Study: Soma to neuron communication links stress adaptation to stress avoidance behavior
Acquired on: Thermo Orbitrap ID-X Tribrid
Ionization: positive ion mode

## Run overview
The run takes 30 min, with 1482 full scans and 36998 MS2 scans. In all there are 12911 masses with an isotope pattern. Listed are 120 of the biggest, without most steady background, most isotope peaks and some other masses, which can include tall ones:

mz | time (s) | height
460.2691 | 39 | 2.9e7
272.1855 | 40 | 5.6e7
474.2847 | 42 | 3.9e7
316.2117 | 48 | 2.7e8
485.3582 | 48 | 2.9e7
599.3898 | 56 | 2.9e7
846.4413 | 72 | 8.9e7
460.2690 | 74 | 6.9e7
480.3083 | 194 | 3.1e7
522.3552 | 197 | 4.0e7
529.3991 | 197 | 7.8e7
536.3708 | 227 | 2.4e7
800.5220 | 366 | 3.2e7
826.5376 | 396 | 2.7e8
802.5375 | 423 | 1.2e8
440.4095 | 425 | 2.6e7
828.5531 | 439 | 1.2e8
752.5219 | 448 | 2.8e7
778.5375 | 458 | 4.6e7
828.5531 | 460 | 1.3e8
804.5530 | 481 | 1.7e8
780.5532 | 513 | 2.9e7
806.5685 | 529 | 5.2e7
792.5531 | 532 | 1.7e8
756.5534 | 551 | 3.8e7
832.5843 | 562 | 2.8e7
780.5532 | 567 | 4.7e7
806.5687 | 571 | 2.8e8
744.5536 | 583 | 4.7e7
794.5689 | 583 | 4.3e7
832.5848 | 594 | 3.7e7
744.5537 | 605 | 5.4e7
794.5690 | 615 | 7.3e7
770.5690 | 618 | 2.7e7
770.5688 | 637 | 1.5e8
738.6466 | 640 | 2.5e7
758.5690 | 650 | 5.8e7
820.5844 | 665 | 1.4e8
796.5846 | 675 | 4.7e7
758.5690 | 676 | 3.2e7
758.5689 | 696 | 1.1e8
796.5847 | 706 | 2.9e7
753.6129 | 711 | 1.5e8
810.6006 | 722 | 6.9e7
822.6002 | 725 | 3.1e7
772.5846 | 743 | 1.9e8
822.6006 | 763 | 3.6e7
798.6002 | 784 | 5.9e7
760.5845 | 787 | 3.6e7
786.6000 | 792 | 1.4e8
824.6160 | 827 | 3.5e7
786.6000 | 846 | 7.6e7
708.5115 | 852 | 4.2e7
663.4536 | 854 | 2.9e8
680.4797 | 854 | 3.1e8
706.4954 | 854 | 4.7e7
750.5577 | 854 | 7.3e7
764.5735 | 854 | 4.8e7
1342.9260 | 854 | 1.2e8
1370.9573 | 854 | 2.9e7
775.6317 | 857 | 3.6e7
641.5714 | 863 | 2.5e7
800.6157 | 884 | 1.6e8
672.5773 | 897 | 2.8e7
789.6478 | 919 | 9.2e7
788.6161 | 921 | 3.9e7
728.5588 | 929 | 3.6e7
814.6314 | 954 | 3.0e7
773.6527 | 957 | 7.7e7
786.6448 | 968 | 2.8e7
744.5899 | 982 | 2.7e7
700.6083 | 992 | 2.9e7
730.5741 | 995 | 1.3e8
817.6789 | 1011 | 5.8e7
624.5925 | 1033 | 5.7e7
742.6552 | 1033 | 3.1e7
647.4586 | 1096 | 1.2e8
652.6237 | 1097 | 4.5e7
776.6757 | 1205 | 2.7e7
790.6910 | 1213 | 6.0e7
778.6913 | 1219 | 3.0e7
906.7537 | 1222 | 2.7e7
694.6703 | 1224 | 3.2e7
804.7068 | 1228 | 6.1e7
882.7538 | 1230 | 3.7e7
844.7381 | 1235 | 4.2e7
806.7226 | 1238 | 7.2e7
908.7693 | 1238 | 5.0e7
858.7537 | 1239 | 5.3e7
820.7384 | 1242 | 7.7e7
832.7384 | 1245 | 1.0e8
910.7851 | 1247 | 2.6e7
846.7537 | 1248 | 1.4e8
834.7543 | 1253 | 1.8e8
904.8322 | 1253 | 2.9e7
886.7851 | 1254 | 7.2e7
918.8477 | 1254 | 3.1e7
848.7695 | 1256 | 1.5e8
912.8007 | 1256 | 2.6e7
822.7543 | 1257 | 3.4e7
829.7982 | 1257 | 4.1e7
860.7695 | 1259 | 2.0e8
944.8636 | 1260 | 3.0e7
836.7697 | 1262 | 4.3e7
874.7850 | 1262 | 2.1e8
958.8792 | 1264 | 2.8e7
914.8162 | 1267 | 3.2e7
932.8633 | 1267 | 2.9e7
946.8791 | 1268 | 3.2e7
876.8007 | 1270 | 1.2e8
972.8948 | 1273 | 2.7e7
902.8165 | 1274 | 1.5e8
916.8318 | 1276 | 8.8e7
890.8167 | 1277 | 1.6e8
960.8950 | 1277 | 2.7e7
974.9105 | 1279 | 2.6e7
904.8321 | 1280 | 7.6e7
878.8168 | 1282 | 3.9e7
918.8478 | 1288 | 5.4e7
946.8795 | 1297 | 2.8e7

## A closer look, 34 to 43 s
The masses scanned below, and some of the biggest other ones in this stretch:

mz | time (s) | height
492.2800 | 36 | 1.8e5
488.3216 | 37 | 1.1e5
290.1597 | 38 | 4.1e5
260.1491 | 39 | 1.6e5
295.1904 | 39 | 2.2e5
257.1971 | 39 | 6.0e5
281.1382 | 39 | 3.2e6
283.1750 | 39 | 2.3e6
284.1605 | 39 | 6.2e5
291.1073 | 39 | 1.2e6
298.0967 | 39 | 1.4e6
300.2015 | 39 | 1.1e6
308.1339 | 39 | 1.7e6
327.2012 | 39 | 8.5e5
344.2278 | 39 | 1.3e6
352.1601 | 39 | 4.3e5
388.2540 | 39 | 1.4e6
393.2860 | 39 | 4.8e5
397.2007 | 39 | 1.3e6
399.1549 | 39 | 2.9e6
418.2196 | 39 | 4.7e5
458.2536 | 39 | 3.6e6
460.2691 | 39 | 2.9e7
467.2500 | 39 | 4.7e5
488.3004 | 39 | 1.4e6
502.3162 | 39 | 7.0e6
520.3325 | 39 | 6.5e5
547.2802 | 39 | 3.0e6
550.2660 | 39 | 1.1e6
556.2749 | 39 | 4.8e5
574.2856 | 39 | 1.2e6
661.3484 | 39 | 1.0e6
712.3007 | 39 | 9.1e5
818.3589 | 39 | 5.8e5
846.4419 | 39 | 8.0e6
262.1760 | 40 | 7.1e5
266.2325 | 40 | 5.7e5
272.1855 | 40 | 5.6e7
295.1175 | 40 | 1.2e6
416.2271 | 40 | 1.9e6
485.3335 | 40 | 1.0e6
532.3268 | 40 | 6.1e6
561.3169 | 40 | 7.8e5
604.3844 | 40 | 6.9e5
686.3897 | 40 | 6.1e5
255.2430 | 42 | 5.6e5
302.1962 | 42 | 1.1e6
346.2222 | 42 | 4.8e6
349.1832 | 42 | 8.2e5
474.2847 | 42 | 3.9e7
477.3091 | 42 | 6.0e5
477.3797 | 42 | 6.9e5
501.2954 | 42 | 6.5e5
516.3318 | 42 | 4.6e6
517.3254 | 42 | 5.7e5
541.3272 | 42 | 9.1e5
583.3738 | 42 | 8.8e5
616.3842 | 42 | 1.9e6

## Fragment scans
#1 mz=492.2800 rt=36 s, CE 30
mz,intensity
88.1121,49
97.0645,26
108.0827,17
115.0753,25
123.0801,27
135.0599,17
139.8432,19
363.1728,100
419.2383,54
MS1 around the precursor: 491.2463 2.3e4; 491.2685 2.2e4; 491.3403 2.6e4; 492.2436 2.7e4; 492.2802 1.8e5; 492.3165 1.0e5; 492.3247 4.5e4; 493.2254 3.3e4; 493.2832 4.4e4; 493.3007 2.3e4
Fragments with one fitting formula: 123.0801 C8H11O+, 115.0753 C6H11O2+, 97.0645 C6H9O+, 88.1121 C5H14N+. Formula: undetermined. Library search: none. The spectrum may be mixed.

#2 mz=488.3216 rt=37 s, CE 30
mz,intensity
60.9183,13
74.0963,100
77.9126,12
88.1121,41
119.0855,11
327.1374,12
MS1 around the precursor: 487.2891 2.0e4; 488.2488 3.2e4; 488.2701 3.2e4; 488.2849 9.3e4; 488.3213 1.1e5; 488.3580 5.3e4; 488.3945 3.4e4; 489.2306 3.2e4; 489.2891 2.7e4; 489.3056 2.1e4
Fragments with one fitting formula: 119.0855 C9H11+, 88.1121 C5H14N+, 74.0963 C4H12N+. Ranked ion formulas (unconfirmed): C25H46NO8+ 0.60. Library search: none. The spectrum may be mixed.

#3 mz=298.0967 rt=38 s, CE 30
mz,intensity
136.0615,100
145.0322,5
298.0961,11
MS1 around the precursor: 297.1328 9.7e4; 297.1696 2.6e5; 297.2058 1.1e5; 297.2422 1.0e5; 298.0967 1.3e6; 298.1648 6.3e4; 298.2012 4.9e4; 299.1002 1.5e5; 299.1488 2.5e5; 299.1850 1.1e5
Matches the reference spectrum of 5'-methylthioadenosine. Formula C11H15N5O3S, ion [M+H]+, structure CSCC1OC(n2cnc3c(N)ncnc32)C(O)C1O. Compound class: Nucleosides, nucleotides, and analogues / 5-deoxyribonucleosides.

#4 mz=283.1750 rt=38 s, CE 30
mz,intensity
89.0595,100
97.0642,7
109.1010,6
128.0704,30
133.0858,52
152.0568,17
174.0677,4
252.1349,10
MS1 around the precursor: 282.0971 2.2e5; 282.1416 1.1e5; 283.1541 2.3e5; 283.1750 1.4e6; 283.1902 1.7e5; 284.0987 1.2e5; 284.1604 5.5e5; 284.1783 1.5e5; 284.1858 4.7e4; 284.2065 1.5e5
[M+H]+ of C12H26O7; best candidate, uncertain: Hexaethylene glycol, OCCOCCOCCOCCOCCOCCO. Class: Organooxygen compounds.
Chance of each structure for C12H26O7 [M+H]+: Hexaethylene glycol, OCCOCCOCCOCCOCCOCCO 0.64 | something else 0.36

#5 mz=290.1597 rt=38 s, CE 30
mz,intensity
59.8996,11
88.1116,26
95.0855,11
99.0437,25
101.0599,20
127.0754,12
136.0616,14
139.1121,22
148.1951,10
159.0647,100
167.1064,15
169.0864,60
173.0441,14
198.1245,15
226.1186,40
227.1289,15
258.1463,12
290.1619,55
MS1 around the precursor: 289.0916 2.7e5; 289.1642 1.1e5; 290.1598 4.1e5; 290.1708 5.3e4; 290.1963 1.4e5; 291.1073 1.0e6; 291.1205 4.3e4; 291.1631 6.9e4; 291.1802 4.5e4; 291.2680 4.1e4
Fragments with one fitting formula: 167.1064 C10H15O2+, 159.0647 C7H11O4+, 101.0599 C5H9O2+, 99.0437 C5H7O2+, 88.1116 C5H14N+. Formula: undetermined. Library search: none.

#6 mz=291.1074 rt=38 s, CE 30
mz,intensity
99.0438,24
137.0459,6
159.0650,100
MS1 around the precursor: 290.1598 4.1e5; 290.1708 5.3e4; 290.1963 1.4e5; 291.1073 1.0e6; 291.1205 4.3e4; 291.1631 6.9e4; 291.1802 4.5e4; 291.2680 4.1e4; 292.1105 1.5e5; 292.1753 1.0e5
Mass differences fit C5H8O4 to 159.0650. Ion formula C12H19O8+; adduct and structure open. A better scan would help confirm this.

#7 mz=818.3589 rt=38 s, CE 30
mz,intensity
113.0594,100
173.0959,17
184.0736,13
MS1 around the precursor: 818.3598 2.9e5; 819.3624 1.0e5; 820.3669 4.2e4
Best ion formula, uncertain: C41H56NO16+.

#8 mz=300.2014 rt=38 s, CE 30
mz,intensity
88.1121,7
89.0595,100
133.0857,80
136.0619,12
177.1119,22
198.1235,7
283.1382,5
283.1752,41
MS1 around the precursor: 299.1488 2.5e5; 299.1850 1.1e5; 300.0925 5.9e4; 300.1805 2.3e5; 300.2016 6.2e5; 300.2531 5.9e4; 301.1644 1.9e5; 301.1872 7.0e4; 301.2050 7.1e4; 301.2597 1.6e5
Comes out with scan 4, and together they fit one molecule, C12H26O7, as [M+H]+ there and [M+NH4]+ here. C12H26O7, seen as [M+NH4]+; assigned to Hexaethylene glycol, OCCOCCOCCOCCOCCOCCO. Class: Organooxygen compounds.
Chance of each structure for C12H26O7 [M+NH4]+: Hexaethylene glycol, OCCOCCOCCOCCOCCOCCO 0.93 | something else 0.07

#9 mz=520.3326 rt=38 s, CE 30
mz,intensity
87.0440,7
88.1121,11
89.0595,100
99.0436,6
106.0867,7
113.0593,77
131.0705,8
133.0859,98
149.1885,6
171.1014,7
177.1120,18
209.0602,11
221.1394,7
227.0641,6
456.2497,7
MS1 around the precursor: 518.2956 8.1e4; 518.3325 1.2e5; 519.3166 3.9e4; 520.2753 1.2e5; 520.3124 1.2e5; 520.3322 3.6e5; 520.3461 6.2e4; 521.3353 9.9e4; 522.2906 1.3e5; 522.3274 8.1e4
Ion formula C22H50NO12+; adduct and structure open. Class: Organooxygen compounds.

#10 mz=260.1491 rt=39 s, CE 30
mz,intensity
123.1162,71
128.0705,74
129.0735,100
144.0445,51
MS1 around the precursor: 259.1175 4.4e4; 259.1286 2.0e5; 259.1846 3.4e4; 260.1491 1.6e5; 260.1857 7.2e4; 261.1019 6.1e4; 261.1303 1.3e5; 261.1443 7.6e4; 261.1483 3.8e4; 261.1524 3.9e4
Ion formula C12H22NO5+; adduct and structure open. A better scan would help confirm this.

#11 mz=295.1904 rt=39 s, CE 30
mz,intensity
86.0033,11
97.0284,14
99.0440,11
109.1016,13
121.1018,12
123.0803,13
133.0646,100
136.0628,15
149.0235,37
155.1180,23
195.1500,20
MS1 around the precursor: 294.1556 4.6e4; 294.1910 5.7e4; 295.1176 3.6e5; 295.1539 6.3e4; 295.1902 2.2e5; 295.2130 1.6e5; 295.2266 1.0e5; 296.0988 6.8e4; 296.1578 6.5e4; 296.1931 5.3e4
Ion formula C17H27O4+; adduct and structure open. A better scan would help confirm this. The spectrum may be mixed.

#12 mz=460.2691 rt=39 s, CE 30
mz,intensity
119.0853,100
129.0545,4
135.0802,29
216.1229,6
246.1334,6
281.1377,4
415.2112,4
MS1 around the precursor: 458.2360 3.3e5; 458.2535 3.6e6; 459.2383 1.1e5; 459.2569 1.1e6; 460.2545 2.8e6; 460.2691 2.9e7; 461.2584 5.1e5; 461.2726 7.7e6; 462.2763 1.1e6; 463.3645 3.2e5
Level 4: C26H38NO6+.

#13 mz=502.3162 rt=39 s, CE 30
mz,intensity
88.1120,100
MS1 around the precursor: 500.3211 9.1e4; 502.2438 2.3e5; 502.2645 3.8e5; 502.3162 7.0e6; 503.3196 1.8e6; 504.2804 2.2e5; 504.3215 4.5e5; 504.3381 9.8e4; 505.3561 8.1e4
Precursor ion composition C29H44NO6+; no structure assigned.

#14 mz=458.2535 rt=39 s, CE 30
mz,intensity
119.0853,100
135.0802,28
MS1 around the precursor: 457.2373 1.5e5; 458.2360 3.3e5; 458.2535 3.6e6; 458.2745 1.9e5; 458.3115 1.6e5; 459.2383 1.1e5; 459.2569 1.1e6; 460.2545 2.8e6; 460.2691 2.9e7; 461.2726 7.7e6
Fragments with one fitting formula: 135.0802 C9H11O+, 119.0853 C9H11+. Ranked ion formulas (unconfirmed): C26H36NO6+ 0.88. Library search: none.

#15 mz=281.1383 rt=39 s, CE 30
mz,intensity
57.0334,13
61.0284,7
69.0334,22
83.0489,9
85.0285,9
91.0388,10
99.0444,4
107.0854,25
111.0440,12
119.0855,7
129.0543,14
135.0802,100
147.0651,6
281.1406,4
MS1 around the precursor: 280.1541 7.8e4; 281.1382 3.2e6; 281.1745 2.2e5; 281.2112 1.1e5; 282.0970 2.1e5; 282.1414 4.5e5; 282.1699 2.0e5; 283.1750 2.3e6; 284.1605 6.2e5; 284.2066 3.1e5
Peaks explained: 135.0802 C9H11O+, 129.0543 C6H9O3+, 107.0854 C8H11+, 69.0334 C4H5O+. Ion formula C15H21O5+; adduct and structure open.
Chance of each structure for C15H22O6 [M+H-H2O]+: Cc1ccc(C2OC(CO)C(O)C(C(O)CO)O2)cc1C 0.27 | Cc1ccc(C2OCC(O)C(C(O)C(O)CO)O2)cc1C 0.09 | Cc1ccc(C2OCC(O)C(C(O)C(O)CO)O2)c(C)c1 0.07 | something else 0.57

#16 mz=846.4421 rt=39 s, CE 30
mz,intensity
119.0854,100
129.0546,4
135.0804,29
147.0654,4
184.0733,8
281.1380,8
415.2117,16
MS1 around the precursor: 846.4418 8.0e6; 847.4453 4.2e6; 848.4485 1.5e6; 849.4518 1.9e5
Best ion formula, uncertain: C48H64NO12+. This ion alone may not settle the call.

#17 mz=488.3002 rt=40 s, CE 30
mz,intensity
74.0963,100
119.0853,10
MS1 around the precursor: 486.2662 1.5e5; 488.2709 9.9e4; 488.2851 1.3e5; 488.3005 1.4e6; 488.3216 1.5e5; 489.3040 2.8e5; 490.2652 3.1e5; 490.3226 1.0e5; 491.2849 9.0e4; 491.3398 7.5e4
Best ion formula, uncertain: C28H42NO6+. A better scan would help confirm this.

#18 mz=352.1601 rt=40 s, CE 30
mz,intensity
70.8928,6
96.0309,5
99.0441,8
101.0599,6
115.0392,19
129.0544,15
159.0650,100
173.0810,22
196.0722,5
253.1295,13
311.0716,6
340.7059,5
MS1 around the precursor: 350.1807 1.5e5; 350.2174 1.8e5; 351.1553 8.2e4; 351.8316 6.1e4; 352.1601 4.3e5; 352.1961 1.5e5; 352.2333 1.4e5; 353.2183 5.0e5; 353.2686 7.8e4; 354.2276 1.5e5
Assigned ions: 173.0810 C8H13O4+, 159.0650 C7H11O4+, 129.0544 C6H9O3+, 115.0392 C5H7O3+, 101.0599 C5H9O2+, 99.0441 C5H7O2+. C14H26NO9+; most likely C14H22O9 as [M+NH4]+. No structure assigned. Class: Carboxylic acids and derivatives.
Chance of each structure for C14H22O9 [M+NH4]+: COC(=O)CCC(=O)OCCOCCOC(=O)CCC(=O)OC (in silico) 0.20 | CC(=O)OC(C)C(=O)OCCOCCOC(=O)C(C)OC(C)=O 0.07 | something else 0.73

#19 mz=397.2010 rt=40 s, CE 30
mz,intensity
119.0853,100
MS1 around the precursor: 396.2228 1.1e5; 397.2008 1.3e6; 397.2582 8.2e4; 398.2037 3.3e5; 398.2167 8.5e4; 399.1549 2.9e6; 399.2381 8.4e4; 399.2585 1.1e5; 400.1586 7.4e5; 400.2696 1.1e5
Ion formula C24H29O5+; adduct and structure open.
Chance of each structure for C24H30O6 [M+H-H2O]+: Dimethyldibenzylidene sorbitol, Cc1ccc(C2OC3COC(c4ccc(C)c(C)c4)OC3C(C(O)CO)O2)cc1C 0.21 | Cc1ccc(C)c(C2OC3COC(c4cc(C)ccc4C)OC3C(C(O)CO)O2)c1 0.07 | something else 0.72

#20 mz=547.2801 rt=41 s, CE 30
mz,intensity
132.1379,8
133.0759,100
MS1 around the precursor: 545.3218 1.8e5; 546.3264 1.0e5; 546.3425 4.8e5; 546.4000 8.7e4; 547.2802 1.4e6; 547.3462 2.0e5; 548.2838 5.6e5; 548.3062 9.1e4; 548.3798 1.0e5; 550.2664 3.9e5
Fragments with one fitting formula: 133.0759 C8H9N2+, 132.1379 C7H18NO+. Ranked ion formulas (unconfirmed): C32H39N2O6+ 0.82. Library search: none.

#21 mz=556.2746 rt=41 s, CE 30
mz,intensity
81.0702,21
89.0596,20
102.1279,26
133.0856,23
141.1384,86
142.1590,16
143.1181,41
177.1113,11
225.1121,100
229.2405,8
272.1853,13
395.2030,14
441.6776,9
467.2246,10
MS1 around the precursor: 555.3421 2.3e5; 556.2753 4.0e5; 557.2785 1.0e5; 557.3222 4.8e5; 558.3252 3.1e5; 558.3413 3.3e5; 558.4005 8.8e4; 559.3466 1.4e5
Best ion formula, uncertain: C27H42NO11+. This ion alone may not settle the call.

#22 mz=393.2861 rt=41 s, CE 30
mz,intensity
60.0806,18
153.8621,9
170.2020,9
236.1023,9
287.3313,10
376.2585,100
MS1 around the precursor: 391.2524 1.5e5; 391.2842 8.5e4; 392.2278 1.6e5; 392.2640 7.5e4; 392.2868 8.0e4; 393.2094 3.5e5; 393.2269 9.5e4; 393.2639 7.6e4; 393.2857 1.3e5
Mass differences fit NH3 to 376.2585. Fragments with one fitting formula: 60.0806 C3H10N+. Ranked ion formulas (unconfirmed): C21H37N4O3+ 0.93. Top candidate: [M+H]+ of C21H36N4O3. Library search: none. The spectrum may be mixed.

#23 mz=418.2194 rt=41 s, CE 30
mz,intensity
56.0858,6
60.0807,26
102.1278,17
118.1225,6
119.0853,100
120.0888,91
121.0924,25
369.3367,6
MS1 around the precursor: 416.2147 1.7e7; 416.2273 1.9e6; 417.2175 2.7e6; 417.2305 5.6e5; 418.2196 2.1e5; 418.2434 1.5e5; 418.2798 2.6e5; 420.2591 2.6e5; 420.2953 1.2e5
Fragments with one fitting formula: 119.0853 C9H11+, 118.1225 C6H16NO+, 102.1278 C6H16N+, 60.0807 C3H10N+. Ranked ion formulas (unconfirmed): C19H36N3O3S2+ 0.13. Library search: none. The spectrum may be mixed.

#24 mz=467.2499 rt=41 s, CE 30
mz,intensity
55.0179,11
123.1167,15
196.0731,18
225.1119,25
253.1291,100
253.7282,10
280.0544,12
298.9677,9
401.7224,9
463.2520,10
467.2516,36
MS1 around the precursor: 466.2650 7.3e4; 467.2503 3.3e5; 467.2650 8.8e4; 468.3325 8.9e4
Fragments with one fitting formula: 123.1167 C9H15+, 55.0179 C3H3O+. Ranked ion formulas (unconfirmed): C22H35N4O7+ 0.11. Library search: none.

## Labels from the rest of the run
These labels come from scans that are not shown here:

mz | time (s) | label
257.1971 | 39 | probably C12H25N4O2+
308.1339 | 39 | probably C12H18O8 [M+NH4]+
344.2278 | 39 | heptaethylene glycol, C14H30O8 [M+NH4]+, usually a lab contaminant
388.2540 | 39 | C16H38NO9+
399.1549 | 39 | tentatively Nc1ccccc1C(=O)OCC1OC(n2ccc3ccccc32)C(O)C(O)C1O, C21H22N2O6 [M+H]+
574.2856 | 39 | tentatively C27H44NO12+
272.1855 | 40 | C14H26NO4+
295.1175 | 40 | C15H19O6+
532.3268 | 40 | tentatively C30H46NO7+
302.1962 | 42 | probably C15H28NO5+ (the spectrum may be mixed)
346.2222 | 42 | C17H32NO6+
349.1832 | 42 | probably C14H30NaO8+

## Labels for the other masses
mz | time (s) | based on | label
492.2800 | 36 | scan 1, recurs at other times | not assigned (perhaps background, or a peak's tail)
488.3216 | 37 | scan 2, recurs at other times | not assigned (perhaps background, or a peak's tail)
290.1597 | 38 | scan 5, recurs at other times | not assigned (perhaps background, or a peak's tail)
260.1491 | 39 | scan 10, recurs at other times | probably C12H22NO5+ (perhaps background, or a peak's tail)
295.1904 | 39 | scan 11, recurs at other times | probably C17H27O4+ (the spectrum may be mixed) (perhaps background, or a peak's tail)
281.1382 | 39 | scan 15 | C15H21O5+
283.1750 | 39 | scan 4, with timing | probably [M+H]+ of the molecule that gives 300.2015 (Hexaethylene glycol), usually a lab contaminant
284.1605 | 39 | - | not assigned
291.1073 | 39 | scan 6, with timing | probably [M+H]+ of the molecule that gives 308.1339 (C12H18O8)
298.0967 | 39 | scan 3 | putatively 5'-methylthioadenosine, C11H15N5O3S [M+H]+
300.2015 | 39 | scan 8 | Hexaethylene glycol, C12H26O7 [M+NH4]+, usually a lab contaminant
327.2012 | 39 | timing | probably [M+H]+ of the molecule that gives 344.2278 (heptaethylene glycol), usually a lab contaminant
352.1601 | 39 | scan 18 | probably C14H22O9 [M+NH4]+
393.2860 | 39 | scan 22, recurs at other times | not assigned (perhaps background, or a peak's tail)
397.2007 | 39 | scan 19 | C24H29O5+
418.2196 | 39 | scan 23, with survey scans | probably an isotope peak of 415.2114
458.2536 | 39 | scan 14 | not assigned
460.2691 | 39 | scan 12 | C26H38NO6+
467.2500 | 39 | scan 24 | not assigned
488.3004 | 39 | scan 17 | tentatively C28H42NO6+
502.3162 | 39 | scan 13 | C29H44NO6+
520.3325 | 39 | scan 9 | C22H50NO12+
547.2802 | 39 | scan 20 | not assigned
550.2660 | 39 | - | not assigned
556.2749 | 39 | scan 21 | tentatively C27H42NO11+
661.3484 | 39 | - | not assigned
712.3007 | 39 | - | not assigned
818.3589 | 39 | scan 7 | tentatively C41H56NO16+
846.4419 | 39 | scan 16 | tentatively C48H64NO12+
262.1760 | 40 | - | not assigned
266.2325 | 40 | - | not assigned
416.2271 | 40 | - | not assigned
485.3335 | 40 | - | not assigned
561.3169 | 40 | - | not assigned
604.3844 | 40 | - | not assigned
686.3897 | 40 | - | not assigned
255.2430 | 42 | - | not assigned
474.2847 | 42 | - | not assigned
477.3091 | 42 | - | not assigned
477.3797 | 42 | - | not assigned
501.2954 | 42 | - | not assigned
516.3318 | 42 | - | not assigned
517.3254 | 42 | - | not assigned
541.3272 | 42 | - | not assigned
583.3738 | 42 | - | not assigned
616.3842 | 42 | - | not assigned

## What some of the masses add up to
- At 39 s, 2 masses probably come from one molecule, Hexaethylene glycol (C12H26O7), usually a lab contaminant: 300.2015 [M+NH4]+ and 283.1750 [M+H]+.
- At 39 s, 2 masses probably come from one molecule, heptaethylene glycol (C14H30O8), usually a lab contaminant: 344.2278 [M+NH4]+ and 327.2012 [M+H]+.
- At 39 s, 2 masses probably come from one molecule, C12H18O8: 308.1339 [M+NH4]+ and 291.1073 [M+H]+.